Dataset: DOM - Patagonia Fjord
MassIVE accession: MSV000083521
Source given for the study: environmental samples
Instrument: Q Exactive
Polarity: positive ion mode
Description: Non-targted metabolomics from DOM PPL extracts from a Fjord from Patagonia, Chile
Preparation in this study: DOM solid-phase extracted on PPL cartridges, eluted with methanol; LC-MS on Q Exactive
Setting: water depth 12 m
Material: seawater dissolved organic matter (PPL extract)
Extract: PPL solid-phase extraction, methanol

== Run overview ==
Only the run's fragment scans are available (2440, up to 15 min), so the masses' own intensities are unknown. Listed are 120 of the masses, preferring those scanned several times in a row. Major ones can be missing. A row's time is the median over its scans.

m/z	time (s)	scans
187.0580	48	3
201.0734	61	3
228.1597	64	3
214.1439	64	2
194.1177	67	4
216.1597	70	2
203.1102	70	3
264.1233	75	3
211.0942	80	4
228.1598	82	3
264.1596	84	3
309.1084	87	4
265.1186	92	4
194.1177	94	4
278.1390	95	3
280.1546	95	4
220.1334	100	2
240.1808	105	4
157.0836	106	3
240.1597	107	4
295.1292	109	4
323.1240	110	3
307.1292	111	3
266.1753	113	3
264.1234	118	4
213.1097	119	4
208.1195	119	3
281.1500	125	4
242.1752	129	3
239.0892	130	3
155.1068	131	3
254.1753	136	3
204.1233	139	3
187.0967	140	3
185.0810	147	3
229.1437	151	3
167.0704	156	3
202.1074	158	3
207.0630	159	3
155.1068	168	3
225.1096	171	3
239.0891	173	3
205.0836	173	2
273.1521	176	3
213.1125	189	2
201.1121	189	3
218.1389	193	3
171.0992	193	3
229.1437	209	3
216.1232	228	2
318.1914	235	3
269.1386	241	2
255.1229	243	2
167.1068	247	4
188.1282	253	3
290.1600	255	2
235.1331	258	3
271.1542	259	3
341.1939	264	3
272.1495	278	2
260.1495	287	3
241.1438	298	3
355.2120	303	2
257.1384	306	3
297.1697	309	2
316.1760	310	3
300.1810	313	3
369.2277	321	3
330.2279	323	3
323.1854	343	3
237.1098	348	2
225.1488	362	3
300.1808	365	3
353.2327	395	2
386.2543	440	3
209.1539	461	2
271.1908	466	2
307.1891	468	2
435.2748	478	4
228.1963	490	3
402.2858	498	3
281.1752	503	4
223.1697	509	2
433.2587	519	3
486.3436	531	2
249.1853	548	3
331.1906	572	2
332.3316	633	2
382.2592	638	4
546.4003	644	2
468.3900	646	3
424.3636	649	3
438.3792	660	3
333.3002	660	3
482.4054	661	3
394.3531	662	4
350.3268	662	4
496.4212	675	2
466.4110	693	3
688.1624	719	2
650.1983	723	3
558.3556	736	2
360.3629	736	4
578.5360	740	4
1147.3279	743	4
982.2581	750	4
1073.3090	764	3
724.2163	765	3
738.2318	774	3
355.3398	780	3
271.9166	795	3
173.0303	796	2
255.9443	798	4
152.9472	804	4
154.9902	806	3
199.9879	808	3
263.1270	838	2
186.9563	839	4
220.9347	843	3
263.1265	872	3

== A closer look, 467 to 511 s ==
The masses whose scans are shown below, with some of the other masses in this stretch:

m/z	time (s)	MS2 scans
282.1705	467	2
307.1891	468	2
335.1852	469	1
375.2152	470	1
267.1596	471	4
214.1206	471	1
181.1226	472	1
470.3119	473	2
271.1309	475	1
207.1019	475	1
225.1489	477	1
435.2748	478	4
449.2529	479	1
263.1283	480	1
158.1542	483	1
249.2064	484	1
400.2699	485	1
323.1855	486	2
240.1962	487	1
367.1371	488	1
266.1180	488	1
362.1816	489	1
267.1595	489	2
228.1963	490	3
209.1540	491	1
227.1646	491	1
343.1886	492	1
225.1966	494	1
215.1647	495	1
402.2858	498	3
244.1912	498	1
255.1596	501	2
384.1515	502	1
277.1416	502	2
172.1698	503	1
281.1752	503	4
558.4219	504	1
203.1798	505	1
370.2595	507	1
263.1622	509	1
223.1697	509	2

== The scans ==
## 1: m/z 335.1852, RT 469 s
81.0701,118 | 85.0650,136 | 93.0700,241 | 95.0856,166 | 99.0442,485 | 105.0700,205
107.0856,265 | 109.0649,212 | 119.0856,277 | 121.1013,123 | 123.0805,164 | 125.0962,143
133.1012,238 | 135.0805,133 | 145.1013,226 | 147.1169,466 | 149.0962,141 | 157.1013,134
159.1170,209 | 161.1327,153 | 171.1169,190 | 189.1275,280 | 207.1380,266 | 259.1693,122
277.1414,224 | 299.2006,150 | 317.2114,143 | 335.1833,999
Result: Neutral losses: C6H10O4 to 189.1275. Tentative formulas, best first: C19H27O5+, score 0.90. Assuming C19H27O5+: fragment formulas: 259.1693 C17H23O2+, 207.1380 C13H19O2+, 189.1275 C13H17O+, 171.1169 C13H15+, 161.1327 C12H17+, 159.1170 C12H15+, 157.1013 C12H13+, 147.1169 C11H15+, 125.0962 C8H13O+, 119.0856 C9H11+, 109.0649 C7H9O+, 107.0856 C8H11+, 105.0700 C8H9+, 99.0442 C5H7O2+, 95.0856 C7H11+, 93.0700 C7H9+, 85.0650 C5H9O+, 81.0701 C6H9+. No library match. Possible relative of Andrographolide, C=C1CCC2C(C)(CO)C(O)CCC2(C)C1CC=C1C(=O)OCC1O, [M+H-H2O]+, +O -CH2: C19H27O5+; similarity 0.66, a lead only.

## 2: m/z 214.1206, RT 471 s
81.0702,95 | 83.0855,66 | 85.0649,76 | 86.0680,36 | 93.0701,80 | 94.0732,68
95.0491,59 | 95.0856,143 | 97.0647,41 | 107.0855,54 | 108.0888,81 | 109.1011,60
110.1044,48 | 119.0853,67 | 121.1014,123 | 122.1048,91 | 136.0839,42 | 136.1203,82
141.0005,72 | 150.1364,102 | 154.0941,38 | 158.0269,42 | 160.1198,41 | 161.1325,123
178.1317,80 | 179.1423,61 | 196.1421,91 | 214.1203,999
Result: Ion formula C12H17NNaO+; adduct and structure open. Another ion of the same compound would help confirm this.

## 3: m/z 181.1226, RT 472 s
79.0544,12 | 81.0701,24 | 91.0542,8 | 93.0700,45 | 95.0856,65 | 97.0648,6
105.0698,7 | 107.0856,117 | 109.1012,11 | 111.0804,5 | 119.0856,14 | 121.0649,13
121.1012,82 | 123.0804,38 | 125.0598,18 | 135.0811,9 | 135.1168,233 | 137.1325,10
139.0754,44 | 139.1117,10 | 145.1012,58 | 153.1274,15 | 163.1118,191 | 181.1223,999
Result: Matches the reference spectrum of Dihydroactinidiolide. Formula C11H16O2, ion [M+H]+, structure CC1(C)CCCC2(C)OC(=O)C=C12.
Peaks:
- 79.0544 C6H7+
- 81.0701 C6H9+
- 91.0542 C7H7+
- 93.0700 C7H9+
- 95.0856 C7H11+
- 97.0648 C6H9O+
- 105.0698 C8H9+
- 107.0856 C8H11+
- 109.1012 C8H13+
- 119.0856 C9H11+
- 121.0649 C8H9O+
- 125.0598 C7H9O2+
- 135.1168 C10H15+
- 137.1325 C10H17+
- 139.0754 C8H11O2+
- 153.1274 C10H17O+
- 163.1118 C11H15O+
- 181.1223 precursor

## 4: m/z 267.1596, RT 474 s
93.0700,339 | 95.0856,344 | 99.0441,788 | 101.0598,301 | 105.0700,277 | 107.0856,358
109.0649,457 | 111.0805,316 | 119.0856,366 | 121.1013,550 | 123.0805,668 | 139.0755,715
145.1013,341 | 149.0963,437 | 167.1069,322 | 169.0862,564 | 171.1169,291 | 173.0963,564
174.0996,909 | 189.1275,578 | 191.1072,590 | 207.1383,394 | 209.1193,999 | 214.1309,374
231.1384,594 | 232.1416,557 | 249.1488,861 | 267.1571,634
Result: Neutral losses: H2O to 249.1488, 2 H2O to 231.1384, C2H4O2 to 207.1383. Low-mass fragments fit 169.0862 C9H13O3+, 167.1069 C10H15O2+, 139.0755 C8H11O2+, 119.0856 C9H11+, 111.0805 C7H11O+, 109.0649 C7H9O+, 107.0856 C8H11+, 105.0700 C8H9+, 101.0598 C5H9O2+, 99.0441 C5H7O2+, 95.0856 C7H11+, 93.0700 C7H9+. No formula scored well. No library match.

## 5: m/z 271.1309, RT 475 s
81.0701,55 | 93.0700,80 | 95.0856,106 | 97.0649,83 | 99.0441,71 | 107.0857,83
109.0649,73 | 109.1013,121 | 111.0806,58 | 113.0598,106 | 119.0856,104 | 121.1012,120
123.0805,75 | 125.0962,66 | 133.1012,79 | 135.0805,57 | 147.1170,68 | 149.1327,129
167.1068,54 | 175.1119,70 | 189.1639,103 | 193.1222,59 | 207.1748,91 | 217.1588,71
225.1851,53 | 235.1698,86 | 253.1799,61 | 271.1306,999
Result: Best ion formula, uncertain: C15H20NaO3+. (p = 0.58).
Peaks:
- 81.0701 C6H9+
- 93.0700 C7H9+
- 95.0856 C7H11+
- 97.0649 C6H9O+
- 99.0441 C5H7O2+
- 107.0857 C8H11+
- 109.0649 C7H9O+
- 109.1013 C8H13+
- 111.0806 C7H11O+
- 113.0598 C6H9O2+
- 119.0856 C9H11+
- 125.0962 C8H13O+
- 147.1170 C11H15+
- 149.1327 C11H17+
- 167.1068 C10H15O2+
- 175.1119 C12H15O+
- 193.1222 C12H17O2+
- 271.1306 precursor

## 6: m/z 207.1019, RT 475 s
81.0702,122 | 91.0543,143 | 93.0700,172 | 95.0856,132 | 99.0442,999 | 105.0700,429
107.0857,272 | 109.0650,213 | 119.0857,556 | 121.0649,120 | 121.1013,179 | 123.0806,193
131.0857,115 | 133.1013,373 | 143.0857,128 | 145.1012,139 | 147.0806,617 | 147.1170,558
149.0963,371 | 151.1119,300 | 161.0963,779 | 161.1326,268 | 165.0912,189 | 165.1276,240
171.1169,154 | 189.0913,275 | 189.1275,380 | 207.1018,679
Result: Ion formula C12H15O3+; adduct and structure open. (p = 1.00).
Peaks:
- 81.0702 C6H9+
- 91.0543 C7H7+
- 93.0700 C7H9+
- 95.0856 C7H11+
- 99.0442 C5H7O2+
- 105.0700 C8H9+
- 107.0857 C8H11+
- 109.0650 C7H9O+
- 119.0857 C9H11+
- 121.0649 C8H9O+
- 131.0857 C10H11+
- 143.0857 C11H11+
- 147.0806 C10H11O+
- 151.1119 C10H15O+
- 161.0963 C11H13O+
- 165.0912 C10H13O2+
- 189.0913 C12H13O2+
- 207.1018 precursor

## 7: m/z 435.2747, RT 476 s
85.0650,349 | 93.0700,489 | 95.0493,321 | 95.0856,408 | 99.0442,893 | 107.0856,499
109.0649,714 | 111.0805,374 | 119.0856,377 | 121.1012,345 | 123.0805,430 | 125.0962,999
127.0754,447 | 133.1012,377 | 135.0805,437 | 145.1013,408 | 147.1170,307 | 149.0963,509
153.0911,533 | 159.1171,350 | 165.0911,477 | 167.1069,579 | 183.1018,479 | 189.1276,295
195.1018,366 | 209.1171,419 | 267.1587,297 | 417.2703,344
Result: Ion formula C25H39O6+; adduct and structure open. (p = 0.99).
Peaks:
- 85.0650 C5H9O+
- 93.0700 C7H9+
- 95.0493 C6H7O+
- 95.0856 C7H11+
- 99.0442 C5H7O2+
- 107.0856 C8H11+
- 109.0649 C7H9O+
- 111.0805 C7H11O+
- 119.0856 C9H11+
- 125.0962 C8H13O+
- 127.0754 C7H11O2+
- 147.1170 C11H15+
- 153.0911 C9H13O2+
- 159.1171 C12H15+
- 165.0911 C10H13O2+
- 167.1069 C10H15O2+
- 183.1018 C10H15O3+
- 189.1276 C13H17O+
- 195.1018 C11H15O3+
- 209.1171 C12H17O3+
- 267.1587 C15H23O4+

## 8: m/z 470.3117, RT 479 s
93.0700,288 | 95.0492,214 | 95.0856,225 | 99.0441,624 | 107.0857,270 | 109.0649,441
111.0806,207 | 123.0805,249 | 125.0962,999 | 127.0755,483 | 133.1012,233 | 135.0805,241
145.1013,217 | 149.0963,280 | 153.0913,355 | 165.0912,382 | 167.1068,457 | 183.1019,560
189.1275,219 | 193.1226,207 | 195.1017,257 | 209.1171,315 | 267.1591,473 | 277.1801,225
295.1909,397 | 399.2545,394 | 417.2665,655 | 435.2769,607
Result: Likely formula C25H40O7 ([M+NH4]+, ion C25H44NO7+). (p = 0.89).
Peaks:
- 93.0700 C7H9+
- 95.0492 C6H7O+
- 95.0856 C7H11+
- 99.0441 C5H7O2+
- 107.0857 C8H11+
- 109.0649 C7H9O+
- 111.0806 C7H11O+
- 125.0962 C8H13O+
- 127.0755 C7H11O2+
- 153.0913 C9H13O2+
- 165.0912 C10H13O2+
- 167.1068 C10H15O2+
- 183.1019 C10H15O3+
- 189.1275 C13H17O+
- 193.1226 C12H17O2+
- 195.1017 C11H15O3+
- 209.1171 C12H17O3+
- 267.1591 C15H23O4+
- 277.1801 C17H25O3+
- 295.1909 C17H27O4+

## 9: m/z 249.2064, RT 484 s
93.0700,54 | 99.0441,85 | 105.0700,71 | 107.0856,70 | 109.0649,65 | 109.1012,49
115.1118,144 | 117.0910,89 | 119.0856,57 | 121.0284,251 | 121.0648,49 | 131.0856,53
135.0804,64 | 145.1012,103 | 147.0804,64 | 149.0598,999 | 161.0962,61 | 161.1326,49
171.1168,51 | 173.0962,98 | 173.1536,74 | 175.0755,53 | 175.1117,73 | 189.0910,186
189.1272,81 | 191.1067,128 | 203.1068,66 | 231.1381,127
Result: Likely formula C13H28O4 ([M+H]+, ion C13H29O4+). Some main peaks are unassigned, so the spectrum may be mixed.

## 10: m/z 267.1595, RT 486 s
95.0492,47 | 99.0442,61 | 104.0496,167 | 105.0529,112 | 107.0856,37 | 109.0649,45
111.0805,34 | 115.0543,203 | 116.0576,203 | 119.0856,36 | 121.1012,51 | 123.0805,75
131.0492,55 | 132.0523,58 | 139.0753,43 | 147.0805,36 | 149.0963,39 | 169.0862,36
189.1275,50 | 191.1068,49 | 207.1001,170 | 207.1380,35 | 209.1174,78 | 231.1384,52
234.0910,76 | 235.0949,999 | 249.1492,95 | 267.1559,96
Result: Ion formula C15H23O4+; adduct and structure open. Some main peaks are unassigned, so the spectrum may be mixed.

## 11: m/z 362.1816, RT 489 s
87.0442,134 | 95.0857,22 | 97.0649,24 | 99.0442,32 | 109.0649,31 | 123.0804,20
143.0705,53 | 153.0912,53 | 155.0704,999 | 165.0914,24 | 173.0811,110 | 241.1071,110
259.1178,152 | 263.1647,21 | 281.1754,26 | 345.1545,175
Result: [M+NH4]+ of C16H24O8; best candidate, uncertain: CC1CC(=O)OC(C)CC(=O)OC(C)CC(=O)OC(C)CC(=O)O1. (p = 0.52).
Chance of each structure for C16H24O8 [M+NH4]+:
- CC1CC(=O)OC(C)CC(=O)OC(C)CC(=O)OC(C)CC(=O)O1: 0.52
- other: 0.48
Peaks:
- 87.0442 C4H7O2+
- 143.0705 C7H11O3+
- 153.0912 C9H13O2+
- 155.0704 C8H11O3+
- 173.0811 C8H13O4+
- 241.1071 C12H17O5+
- 259.1178 C12H19O6+
- 345.1545 C16H25O8+

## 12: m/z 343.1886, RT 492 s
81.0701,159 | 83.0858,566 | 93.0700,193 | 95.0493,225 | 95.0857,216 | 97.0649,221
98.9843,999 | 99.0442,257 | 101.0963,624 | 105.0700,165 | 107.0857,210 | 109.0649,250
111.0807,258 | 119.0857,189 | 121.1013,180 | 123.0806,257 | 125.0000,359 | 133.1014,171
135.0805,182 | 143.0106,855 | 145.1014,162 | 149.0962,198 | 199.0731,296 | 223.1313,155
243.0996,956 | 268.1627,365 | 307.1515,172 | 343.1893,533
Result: Best ion formula, uncertain: C21H27O4+. (p = 0.64).
Peaks:
- 81.0701 C6H9+
- 83.0858 C6H11+
- 93.0700 C7H9+
- 95.0493 C6H7O+
- 95.0857 C7H11+
- 97.0649 C6H9O+
- 99.0442 C5H7O2+
- 101.0963 C6H13O+
- 105.0700 C8H9+
- 107.0857 C8H11+
- 109.0649 C7H9O+
- 111.0807 C7H11O+
- 119.0857 C9H11+
- 343.1893 precursor

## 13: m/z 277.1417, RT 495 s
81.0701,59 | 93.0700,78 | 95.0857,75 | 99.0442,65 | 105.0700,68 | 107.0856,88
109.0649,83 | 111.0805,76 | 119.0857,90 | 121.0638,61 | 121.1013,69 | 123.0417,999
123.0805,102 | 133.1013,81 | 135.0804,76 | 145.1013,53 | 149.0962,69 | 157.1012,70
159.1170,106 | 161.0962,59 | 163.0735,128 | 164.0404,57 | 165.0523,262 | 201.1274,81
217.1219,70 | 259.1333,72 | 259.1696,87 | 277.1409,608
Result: Likely formula C14H22O4 ([M+Na]+, ion C14H22NaO4+). (p = 0.80).
Peaks:
- 81.0701 C6H9+
- 93.0700 C7H9+
- 95.0857 C7H11+
- 99.0442 C5H7O2+
- 105.0700 C8H9+
- 107.0856 C8H11+
- 109.0649 C7H9O+
- 111.0805 C7H11O+
- 119.0857 C9H11+
- 123.0417 C5H8NaO2+
- 157.1012 C12H13+
- 159.1170 C12H15+
- 161.0962 C11H13O+
- 163.0735 C8H12NaO2+
- 165.0523 C7H10NaO3+
- 201.1274 C14H17O+
- 217.1219 C14H17O2+
- 277.1409 precursor

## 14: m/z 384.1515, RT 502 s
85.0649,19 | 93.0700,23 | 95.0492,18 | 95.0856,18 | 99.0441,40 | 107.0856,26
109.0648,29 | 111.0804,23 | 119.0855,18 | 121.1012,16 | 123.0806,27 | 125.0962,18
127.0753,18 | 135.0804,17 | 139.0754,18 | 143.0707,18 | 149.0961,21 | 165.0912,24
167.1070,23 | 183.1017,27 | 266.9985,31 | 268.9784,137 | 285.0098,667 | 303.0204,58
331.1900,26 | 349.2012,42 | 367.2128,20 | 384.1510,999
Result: Reads as siloxane background ion. (p = 0.95)

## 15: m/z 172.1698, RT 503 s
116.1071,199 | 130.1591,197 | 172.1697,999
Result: Likely formula C10H21NO ([M+H]+, ion C10H22NO+). (p = 0.99). Likely class: Carboxylic acids and derivatives.
Chance of each structure for C10H21NO [M+H]+:
- N,N-Dibutylacetamide, CCCCN(CCCC)C(C)=O: 0.39
- other: 0.61
Peaks:
- 116.1071 C6H14NO+
- 130.1591 C8H20N+
- 172.1697 precursor

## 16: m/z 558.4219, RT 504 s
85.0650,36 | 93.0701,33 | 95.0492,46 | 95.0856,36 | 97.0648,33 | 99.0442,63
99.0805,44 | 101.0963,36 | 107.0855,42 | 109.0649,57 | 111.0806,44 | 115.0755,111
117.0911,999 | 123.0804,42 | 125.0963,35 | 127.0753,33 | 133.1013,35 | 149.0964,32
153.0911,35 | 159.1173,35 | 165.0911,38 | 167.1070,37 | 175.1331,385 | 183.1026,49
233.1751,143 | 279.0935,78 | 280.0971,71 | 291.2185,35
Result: [M+NH4]+ of C27H56O10, probably PPG (9), CC(O)COC(C)COC(C)COC(C)COC(C)COC(C)COC(C)COC(C)COC(C)CO. (p = 0.80).
Chance of each structure for C27H56O10 [M+NH4]+:
- PPG (9), CC(O)COC(C)COC(C)COC(C)COC(C)COC(C)COC(C)COC(C)COC(C)CO: 0.80
- other: 0.20
Peaks:
- 95.0492 C6H7O+
- 99.0442 C5H7O2+
- 99.0805 C6H11O+
- 107.0855 C8H11+
- 109.0649 C7H9O+
- 111.0806 C7H11O+
- 115.0755 C6H11O2+
- 117.0911 C6H13O2+
- 175.1331 C9H19O3+
- 183.1026 C10H15O3+
- 233.1751 C12H25O4+

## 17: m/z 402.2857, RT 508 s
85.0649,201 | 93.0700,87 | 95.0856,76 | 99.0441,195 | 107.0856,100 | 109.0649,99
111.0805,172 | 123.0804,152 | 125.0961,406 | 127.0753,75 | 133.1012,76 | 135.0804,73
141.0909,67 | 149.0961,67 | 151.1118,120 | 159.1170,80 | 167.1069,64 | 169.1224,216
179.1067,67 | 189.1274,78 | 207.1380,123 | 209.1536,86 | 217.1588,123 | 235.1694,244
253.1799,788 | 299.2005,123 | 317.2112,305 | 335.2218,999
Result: Likely formula C21H36O6 ([M+NH4]+, ion C21H40NO6+). (p = 0.90).
Peaks:
- 85.0649 C5H9O+
- 93.0700 C7H9+
- 95.0856 C7H11+
- 99.0441 C5H7O2+
- 107.0856 C8H11+
- 109.0649 C7H9O+
- 111.0805 C7H11O+
- 125.0961 C8H13O+
- 127.0753 C7H11O2+
- 141.0909 C8H13O2+
- 151.1118 C10H15O+
- 159.1170 C12H15+
- 167.1069 C10H15O2+
- 169.1224 C10H17O2+
- 179.1067 C11H15O2+
- 189.1274 C13H17O+
- 207.1380 C13H19O2+
- 209.1536 C13H21O2+
- 217.1588 C15H21O+
- 253.1799 C15H25O3+
- 299.2005 C20H27O2+
- 317.2112 C20H29O3+
- 335.2218 C20H31O4+

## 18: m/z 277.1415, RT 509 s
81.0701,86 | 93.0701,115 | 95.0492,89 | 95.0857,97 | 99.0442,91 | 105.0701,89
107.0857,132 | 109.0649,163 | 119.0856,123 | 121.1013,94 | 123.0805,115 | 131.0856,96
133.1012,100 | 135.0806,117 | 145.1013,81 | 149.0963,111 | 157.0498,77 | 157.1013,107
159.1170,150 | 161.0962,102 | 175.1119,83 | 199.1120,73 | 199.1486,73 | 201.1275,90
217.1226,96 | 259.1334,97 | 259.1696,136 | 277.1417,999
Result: Likely formula C14H22O4 ([M+Na]+, ion C14H22NaO4+). (p = 0.93).
Peaks:
- 81.0701 C6H9+
- 93.0701 C7H9+
- 95.0492 C6H7O+
- 95.0857 C7H11+
- 99.0442 C5H7O2+
- 105.0701 C8H9+
- 107.0857 C8H11+
- 109.0649 C7H9O+
- 119.0856 C9H11+
- 131.0856 C10H11+
- 157.0498 C7H9O4+
- 157.1013 C12H13+
- 159.1170 C12H15+
- 161.0962 C11H13O+
- 175.1119 C12H15O+
- 199.1120 C14H15O+
- 201.1275 C14H17O+
- 217.1226 C14H17O2+
- 277.1417 precursor

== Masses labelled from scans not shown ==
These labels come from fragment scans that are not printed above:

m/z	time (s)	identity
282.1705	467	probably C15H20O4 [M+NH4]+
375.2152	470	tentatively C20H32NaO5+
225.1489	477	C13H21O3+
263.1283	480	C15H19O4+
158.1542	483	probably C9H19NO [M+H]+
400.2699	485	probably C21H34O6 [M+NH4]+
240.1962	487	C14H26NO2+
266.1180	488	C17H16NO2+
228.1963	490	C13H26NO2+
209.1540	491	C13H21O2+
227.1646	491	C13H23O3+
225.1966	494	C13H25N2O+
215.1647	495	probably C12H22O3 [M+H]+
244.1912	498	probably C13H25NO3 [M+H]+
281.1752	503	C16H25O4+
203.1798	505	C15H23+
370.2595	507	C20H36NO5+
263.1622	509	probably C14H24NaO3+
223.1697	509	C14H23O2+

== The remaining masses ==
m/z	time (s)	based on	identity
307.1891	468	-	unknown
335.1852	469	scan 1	unknown
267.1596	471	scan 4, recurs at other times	unknown (perhaps background, or a peak's tail)
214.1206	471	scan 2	probably C12H17NNaO+
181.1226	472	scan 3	putatively Dihydroactinidiolide, C11H16O2 [M+H]+
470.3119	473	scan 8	probably C25H40O7 [M+NH4]+
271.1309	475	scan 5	tentatively C15H20NaO3+
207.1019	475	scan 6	C12H15O3+
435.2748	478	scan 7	C25H39O6+
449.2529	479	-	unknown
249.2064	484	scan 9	probably C13H28O4 [M+H]+ (the spectrum may be mixed)
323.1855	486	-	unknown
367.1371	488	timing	probably [M+Na]+ of the molecule that gives 362.1816 (tentatively CC1CC(=O)OC(C)CC(=O)OC(C)CC(=O)OC(C)CC(=O)O1)
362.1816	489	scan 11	tentatively CC1CC(=O)OC(C)CC(=O)OC(C)CC(=O)OC(C)CC(=O)O1, C16H24O8 [M+NH4]+
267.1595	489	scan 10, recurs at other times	probably C15H23O4+ (the spectrum may be mixed) (perhaps background, or a peak's tail)
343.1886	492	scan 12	tentatively C21H27O4+
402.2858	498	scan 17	probably C21H36O6 [M+NH4]+
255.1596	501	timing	probably [M+H]+ of the molecule that gives 277.1416 (C14H22O4)
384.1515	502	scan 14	probably a siloxane background ion
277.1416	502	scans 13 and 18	probably C14H22O4 [M+Na]+
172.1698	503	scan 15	probably C10H21NO [M+H]+
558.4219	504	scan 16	likely PPG (9), C27H56O10 [M+NH4]+, usually a lab contaminant

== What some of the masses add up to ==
- At 489 s, 2 masses probably come from one molecule, tentatively CC1CC(=O)OC(C)CC(=O)OC(C)CC(=O)OC(C)CC(=O)O1 (C16H24O8): 362.1816 [M+NH4]+ and 367.1371 [M+Na]+.
- At 502 s, 2 masses probably come from one molecule, C14H22O4: 277.1416 [M+Na]+ and 255.1596 [M+H]+.